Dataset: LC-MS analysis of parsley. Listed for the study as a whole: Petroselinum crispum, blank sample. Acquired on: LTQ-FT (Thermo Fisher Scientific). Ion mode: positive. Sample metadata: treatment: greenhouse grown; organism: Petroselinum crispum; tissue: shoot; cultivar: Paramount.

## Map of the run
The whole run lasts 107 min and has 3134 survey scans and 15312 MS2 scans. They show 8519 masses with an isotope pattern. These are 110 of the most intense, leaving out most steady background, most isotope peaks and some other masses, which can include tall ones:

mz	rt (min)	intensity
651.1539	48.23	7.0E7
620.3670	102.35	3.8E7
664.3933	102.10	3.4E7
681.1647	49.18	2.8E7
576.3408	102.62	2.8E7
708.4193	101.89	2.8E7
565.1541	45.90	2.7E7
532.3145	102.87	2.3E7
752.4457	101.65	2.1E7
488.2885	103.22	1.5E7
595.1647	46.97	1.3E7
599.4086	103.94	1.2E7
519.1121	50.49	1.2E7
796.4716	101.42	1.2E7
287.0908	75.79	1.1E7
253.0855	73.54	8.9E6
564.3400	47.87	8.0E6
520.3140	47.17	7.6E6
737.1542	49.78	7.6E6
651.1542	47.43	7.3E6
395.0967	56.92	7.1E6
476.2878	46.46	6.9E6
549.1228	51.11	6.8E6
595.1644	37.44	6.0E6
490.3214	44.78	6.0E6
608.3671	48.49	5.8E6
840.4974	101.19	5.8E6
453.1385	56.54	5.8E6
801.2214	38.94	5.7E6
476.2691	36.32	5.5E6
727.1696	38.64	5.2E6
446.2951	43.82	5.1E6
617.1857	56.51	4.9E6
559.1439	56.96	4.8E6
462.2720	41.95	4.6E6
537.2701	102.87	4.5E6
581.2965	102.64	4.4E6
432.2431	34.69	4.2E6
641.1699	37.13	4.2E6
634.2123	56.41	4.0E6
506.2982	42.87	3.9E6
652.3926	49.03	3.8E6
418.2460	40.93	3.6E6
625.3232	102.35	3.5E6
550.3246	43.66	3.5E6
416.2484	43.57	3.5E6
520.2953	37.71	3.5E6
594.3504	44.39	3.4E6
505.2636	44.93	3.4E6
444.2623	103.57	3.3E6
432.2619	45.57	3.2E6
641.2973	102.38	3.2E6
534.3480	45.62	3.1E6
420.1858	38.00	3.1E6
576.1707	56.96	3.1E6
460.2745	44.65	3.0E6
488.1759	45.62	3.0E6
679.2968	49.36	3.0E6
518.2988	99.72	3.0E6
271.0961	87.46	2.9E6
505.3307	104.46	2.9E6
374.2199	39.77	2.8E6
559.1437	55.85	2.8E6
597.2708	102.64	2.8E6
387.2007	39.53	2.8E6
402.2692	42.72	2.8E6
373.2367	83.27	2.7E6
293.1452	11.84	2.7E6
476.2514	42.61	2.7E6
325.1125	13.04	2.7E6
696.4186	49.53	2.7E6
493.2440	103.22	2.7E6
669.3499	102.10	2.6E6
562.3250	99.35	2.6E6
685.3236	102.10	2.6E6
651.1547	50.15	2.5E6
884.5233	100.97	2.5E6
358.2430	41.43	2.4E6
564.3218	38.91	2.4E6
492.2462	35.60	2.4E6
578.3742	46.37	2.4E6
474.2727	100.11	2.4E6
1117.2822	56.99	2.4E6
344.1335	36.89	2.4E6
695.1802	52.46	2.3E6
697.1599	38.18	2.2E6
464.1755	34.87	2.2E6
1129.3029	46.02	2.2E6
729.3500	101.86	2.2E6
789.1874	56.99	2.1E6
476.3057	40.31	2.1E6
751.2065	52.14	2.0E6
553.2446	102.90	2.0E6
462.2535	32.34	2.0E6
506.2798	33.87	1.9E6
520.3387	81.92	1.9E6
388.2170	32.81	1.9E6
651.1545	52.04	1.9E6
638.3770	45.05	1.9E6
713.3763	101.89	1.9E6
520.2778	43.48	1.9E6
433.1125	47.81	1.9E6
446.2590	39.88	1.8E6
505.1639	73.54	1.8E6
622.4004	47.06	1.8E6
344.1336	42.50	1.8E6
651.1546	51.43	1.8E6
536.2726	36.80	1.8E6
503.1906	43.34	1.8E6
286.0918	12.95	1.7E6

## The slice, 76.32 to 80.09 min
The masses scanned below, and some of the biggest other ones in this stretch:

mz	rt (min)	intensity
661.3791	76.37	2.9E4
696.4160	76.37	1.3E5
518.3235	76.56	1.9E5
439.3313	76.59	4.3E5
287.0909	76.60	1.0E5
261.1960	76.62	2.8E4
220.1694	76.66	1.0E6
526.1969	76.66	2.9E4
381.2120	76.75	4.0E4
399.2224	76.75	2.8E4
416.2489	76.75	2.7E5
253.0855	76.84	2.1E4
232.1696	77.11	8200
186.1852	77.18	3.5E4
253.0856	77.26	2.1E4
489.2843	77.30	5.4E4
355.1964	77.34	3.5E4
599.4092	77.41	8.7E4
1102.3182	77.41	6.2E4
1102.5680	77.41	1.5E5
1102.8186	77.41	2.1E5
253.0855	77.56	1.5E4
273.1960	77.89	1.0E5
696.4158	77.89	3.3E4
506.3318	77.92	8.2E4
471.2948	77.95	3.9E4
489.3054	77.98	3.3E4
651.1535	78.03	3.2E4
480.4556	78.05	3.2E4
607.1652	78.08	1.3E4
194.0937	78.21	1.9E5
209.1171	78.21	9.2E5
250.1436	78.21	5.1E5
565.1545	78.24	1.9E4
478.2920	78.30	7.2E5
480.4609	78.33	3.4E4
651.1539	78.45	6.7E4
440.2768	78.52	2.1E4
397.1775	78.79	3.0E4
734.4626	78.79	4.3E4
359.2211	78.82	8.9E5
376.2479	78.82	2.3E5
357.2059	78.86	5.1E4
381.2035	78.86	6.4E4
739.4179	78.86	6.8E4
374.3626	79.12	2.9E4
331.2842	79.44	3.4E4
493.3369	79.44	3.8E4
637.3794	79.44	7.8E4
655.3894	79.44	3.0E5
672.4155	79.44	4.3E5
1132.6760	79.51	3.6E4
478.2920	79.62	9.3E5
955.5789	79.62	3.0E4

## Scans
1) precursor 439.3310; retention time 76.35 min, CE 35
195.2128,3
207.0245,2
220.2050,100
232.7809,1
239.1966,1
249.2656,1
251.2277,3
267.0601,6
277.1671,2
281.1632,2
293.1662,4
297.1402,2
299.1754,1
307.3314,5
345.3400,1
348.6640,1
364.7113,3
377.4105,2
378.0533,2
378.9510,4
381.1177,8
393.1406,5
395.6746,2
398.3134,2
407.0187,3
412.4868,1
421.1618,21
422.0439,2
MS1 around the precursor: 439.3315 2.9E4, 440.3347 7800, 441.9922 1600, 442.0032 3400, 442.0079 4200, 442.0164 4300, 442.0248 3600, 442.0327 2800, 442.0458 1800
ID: Tentative composition C28H43N2O2+. Estimated probability 0.57.
Peak assignments: 220.2050: C15H26N+

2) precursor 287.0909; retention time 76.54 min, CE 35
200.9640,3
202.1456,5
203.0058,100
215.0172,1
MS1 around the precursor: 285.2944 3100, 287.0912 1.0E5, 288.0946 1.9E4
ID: Tentative composition C16H15O5+. This scan alone may not settle the call. Some main peaks are unassigned, so the spectrum may be mixed.

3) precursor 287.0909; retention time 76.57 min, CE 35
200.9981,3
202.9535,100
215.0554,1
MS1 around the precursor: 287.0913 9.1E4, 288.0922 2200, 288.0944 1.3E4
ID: Tentative composition C16H15O5+. This scan alone may not settle the call. Some main peaks are unassigned, so the spectrum may be mixed.

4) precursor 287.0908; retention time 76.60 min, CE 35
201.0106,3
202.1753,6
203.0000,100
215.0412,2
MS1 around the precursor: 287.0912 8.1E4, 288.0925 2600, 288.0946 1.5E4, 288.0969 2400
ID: Tentative composition C16H15O5+. This scan alone may not settle the call. Some main peaks are unassigned, so the spectrum may be mixed.

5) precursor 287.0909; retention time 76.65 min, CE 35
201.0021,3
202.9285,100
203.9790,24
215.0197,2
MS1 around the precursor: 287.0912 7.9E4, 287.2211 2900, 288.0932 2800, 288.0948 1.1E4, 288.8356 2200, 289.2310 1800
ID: Tentative composition C16H15O5+. This scan alone may not settle the call. Some main peaks are unassigned, so the spectrum may be mixed.

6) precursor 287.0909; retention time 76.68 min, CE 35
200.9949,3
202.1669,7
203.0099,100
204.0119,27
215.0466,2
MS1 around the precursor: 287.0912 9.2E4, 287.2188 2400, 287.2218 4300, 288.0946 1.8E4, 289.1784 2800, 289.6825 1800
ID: Tentative composition C16H15O5+. This scan alone may not settle the call. Some main peaks are unassigned, so the spectrum may be mixed.

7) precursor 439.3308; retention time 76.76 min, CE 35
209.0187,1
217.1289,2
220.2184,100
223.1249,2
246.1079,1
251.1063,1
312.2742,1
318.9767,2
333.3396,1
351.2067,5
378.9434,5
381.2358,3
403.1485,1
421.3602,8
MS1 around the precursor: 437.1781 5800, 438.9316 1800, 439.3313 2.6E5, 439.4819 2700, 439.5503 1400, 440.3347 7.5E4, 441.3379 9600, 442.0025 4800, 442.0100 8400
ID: Tentative formulas, best first: C28H43N2O2+, score 0.12.

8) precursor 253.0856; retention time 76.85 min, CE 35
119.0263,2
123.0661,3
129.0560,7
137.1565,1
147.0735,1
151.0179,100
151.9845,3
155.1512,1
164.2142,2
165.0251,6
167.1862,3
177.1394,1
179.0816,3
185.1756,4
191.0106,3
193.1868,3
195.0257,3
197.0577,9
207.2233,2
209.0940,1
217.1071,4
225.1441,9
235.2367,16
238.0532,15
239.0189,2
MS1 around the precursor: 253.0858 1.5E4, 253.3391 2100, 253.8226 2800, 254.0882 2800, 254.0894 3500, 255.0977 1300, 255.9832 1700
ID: Tentative formulas, best first: C16H13O3+, score 0.43.

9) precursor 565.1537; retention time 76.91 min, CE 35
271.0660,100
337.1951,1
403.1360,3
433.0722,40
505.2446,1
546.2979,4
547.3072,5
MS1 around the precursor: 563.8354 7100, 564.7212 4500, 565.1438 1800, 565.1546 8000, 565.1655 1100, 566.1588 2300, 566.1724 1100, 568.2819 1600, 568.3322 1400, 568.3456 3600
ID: Tentative composition C26H29O14+. Estimated probability 0.58.
Peak assignments: 271.0660: C8H15O10+

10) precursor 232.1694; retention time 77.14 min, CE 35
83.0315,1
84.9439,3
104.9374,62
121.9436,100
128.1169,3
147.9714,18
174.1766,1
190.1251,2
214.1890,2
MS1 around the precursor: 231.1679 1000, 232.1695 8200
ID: Tentative composition C15H22NO+. Some main peaks are unassigned, so the spectrum may be mixed.

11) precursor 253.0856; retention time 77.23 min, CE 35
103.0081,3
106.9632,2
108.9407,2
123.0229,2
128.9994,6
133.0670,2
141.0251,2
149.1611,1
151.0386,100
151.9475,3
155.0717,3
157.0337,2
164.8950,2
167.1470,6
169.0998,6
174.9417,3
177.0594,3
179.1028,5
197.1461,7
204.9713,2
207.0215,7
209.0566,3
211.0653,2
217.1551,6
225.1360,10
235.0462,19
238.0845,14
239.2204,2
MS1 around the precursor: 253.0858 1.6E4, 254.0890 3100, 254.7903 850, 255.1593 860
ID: Tentative composition C16H13O3+. Estimated probability 0.75.
Peak assignments: 151.0386: C8H7O3+ (C8H6 lost)

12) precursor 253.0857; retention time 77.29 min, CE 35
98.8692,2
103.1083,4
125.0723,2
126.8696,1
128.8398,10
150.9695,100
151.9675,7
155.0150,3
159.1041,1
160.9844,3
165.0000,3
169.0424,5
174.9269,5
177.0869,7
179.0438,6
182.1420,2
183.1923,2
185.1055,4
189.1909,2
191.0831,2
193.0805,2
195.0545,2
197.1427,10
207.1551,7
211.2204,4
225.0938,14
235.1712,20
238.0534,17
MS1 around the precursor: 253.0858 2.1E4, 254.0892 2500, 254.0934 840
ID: Tentative composition C16H13O3+. This scan alone may not settle the call. Some main peaks are unassigned, so the spectrum may be mixed.

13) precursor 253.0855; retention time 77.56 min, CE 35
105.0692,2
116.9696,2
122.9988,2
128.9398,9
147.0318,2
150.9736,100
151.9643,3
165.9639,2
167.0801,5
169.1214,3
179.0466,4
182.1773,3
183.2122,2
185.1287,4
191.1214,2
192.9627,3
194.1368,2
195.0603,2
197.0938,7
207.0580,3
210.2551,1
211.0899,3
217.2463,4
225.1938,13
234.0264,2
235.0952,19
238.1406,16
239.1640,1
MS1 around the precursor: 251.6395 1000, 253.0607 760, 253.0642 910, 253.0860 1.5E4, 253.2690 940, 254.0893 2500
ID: Tentative composition C16H13O3+. This scan alone may not settle the call. Some main peaks are unassigned, so the spectrum may be mixed.

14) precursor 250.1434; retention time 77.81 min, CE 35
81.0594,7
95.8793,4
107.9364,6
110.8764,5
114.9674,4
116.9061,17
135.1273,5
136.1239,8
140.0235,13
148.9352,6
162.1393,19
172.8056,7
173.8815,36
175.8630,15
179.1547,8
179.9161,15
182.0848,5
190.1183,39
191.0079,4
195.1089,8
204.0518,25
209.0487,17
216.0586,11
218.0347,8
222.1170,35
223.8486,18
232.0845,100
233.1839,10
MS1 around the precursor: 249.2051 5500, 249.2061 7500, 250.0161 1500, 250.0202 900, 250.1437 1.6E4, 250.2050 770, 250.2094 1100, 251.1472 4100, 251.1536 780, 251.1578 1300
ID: Tentative composition C14H20NO3+. Some main peaks are unassigned, so the spectrum may be mixed.

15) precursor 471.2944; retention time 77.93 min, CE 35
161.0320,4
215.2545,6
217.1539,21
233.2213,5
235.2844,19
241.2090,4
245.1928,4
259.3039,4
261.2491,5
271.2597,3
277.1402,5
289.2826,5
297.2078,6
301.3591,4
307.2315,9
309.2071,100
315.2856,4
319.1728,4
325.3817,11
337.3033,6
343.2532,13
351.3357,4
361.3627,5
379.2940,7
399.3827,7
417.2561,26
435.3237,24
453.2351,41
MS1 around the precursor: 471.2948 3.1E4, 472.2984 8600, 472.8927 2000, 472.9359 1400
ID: Tentative composition C25H43O8+. Some main peaks are unassigned, so the spectrum may be mixed.

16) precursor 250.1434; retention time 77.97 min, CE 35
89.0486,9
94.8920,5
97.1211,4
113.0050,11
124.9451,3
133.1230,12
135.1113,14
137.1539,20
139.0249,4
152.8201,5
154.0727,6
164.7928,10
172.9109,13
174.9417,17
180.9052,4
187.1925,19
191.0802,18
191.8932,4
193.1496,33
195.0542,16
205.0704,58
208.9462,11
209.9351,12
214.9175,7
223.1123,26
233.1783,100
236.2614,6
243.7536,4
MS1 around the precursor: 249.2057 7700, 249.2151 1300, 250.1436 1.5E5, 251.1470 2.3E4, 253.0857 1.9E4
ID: Tentative composition C14H20NO3+. Some main peaks are unassigned, so the spectrum may be mixed.

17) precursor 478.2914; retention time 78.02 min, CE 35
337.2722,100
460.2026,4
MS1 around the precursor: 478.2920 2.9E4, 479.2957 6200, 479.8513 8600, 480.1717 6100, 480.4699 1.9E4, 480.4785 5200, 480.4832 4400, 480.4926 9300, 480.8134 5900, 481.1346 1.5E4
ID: Tentative composition C23H45NO7P+. This scan alone may not settle the call.

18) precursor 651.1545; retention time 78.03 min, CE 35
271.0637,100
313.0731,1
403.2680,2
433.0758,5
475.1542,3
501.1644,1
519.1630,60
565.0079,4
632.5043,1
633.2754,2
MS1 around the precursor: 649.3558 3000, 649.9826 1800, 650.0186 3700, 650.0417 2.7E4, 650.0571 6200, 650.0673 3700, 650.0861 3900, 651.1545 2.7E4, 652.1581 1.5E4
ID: Tentative formulas, best first: C23H32N4O16P+, score 0.15.

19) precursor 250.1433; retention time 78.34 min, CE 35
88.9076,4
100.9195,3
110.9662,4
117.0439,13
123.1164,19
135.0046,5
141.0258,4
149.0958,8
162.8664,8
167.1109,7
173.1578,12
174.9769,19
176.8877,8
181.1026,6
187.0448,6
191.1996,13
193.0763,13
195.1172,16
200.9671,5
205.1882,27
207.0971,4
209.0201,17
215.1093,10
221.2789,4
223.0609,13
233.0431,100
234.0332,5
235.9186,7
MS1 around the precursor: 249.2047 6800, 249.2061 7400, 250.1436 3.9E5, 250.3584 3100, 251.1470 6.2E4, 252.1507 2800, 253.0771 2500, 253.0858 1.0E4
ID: Tentative composition C14H20NO3+. This scan alone may not settle the call. Some main peaks are unassigned, so the spectrum may be mixed.

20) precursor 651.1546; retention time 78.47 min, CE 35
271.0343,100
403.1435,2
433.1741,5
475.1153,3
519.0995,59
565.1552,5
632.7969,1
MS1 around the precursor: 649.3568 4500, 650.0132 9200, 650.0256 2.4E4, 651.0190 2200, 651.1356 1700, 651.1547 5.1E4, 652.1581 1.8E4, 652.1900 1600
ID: Ion formula C29H31O17+; adduct and structure open. This scan alone may not settle the call. Some main peaks are unassigned, so the spectrum may be mixed.

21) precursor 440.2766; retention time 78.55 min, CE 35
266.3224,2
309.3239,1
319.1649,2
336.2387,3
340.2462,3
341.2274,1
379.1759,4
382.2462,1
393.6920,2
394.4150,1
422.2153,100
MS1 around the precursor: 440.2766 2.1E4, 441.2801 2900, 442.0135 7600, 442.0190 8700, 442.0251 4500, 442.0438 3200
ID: Tentative composition C20H43NO7P+. Some main peaks are unassigned, so the spectrum may be mixed.

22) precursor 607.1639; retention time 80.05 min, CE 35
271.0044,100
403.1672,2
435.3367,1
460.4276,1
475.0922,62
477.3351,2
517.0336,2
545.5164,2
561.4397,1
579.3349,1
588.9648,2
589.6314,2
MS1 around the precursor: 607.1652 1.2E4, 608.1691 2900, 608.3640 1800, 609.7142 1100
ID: Tentative formulas, best first: C22H32N4O14P+, score 0.11.

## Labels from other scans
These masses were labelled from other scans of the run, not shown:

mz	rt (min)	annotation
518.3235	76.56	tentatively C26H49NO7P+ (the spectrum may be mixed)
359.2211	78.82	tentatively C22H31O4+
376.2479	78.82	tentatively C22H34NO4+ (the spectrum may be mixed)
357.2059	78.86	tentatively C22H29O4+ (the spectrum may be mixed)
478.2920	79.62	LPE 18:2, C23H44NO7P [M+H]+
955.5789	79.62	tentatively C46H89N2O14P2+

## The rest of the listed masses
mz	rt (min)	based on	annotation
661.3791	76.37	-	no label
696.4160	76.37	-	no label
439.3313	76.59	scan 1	tentatively C28H43N2O2+
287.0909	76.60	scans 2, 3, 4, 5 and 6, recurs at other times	tentatively C16H15O5+ (the spectrum may be mixed) (perhaps background, or a peak's tail)
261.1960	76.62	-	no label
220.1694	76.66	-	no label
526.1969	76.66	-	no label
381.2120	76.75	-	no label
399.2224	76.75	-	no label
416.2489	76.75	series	likely a PEG-type polymer or detergent, one of a series with steps of C2H4O
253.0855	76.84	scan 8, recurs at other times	no label (perhaps background, or a peak's tail)
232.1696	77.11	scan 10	tentatively C15H22NO+ (the spectrum may be mixed)
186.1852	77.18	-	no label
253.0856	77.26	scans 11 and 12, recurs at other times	tentatively C16H13O3+ (perhaps background, or a peak's tail)
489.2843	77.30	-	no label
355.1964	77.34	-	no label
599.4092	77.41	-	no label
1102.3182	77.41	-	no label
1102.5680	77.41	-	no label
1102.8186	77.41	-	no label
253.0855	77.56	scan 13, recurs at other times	tentatively C16H13O3+ (the spectrum may be mixed) (perhaps background, or a peak's tail)
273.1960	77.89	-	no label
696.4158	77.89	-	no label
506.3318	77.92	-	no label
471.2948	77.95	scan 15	tentatively C25H43O8+ (the spectrum may be mixed)
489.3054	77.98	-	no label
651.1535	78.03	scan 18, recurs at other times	no label (perhaps background, or a peak's tail)
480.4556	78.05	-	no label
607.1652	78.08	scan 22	no label
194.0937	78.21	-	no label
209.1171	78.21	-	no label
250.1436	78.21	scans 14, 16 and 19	tentatively C14H20NO3+ (the spectrum may be mixed)
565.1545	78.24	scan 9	tentatively C26H29O14+
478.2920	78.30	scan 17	tentatively C23H45NO7P+
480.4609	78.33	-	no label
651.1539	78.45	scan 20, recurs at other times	probably C29H31O17+ (the spectrum may be mixed) (perhaps background, or a peak's tail)
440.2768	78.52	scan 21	tentatively C20H43NO7P+ (the spectrum may be mixed)
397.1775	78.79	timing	probably [M+K]+ of the molecule that gives 359.2211 (tentatively C22H30O4)
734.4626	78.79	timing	probably [2M+NH4]+ of the molecule that gives 359.2211 (tentatively C22H30O4)
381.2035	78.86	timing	probably [M+Na]+ of the molecule that gives 359.2211 (tentatively C22H30O4)
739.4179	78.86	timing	probably [2M+Na]+ of the molecule that gives 359.2211 (tentatively C22H30O4)
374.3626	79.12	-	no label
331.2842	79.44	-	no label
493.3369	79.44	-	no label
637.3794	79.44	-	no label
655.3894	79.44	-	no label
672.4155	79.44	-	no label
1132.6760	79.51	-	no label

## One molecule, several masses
- At 78.82 min, 5 masses probably come from one molecule, C22H30O4: 359.2211 [M+H]+, 381.2035 [M+Na]+, 397.1775 [M+K]+, 739.4179 [2M+Na]+ and 734.4626 [2M+NH4]+.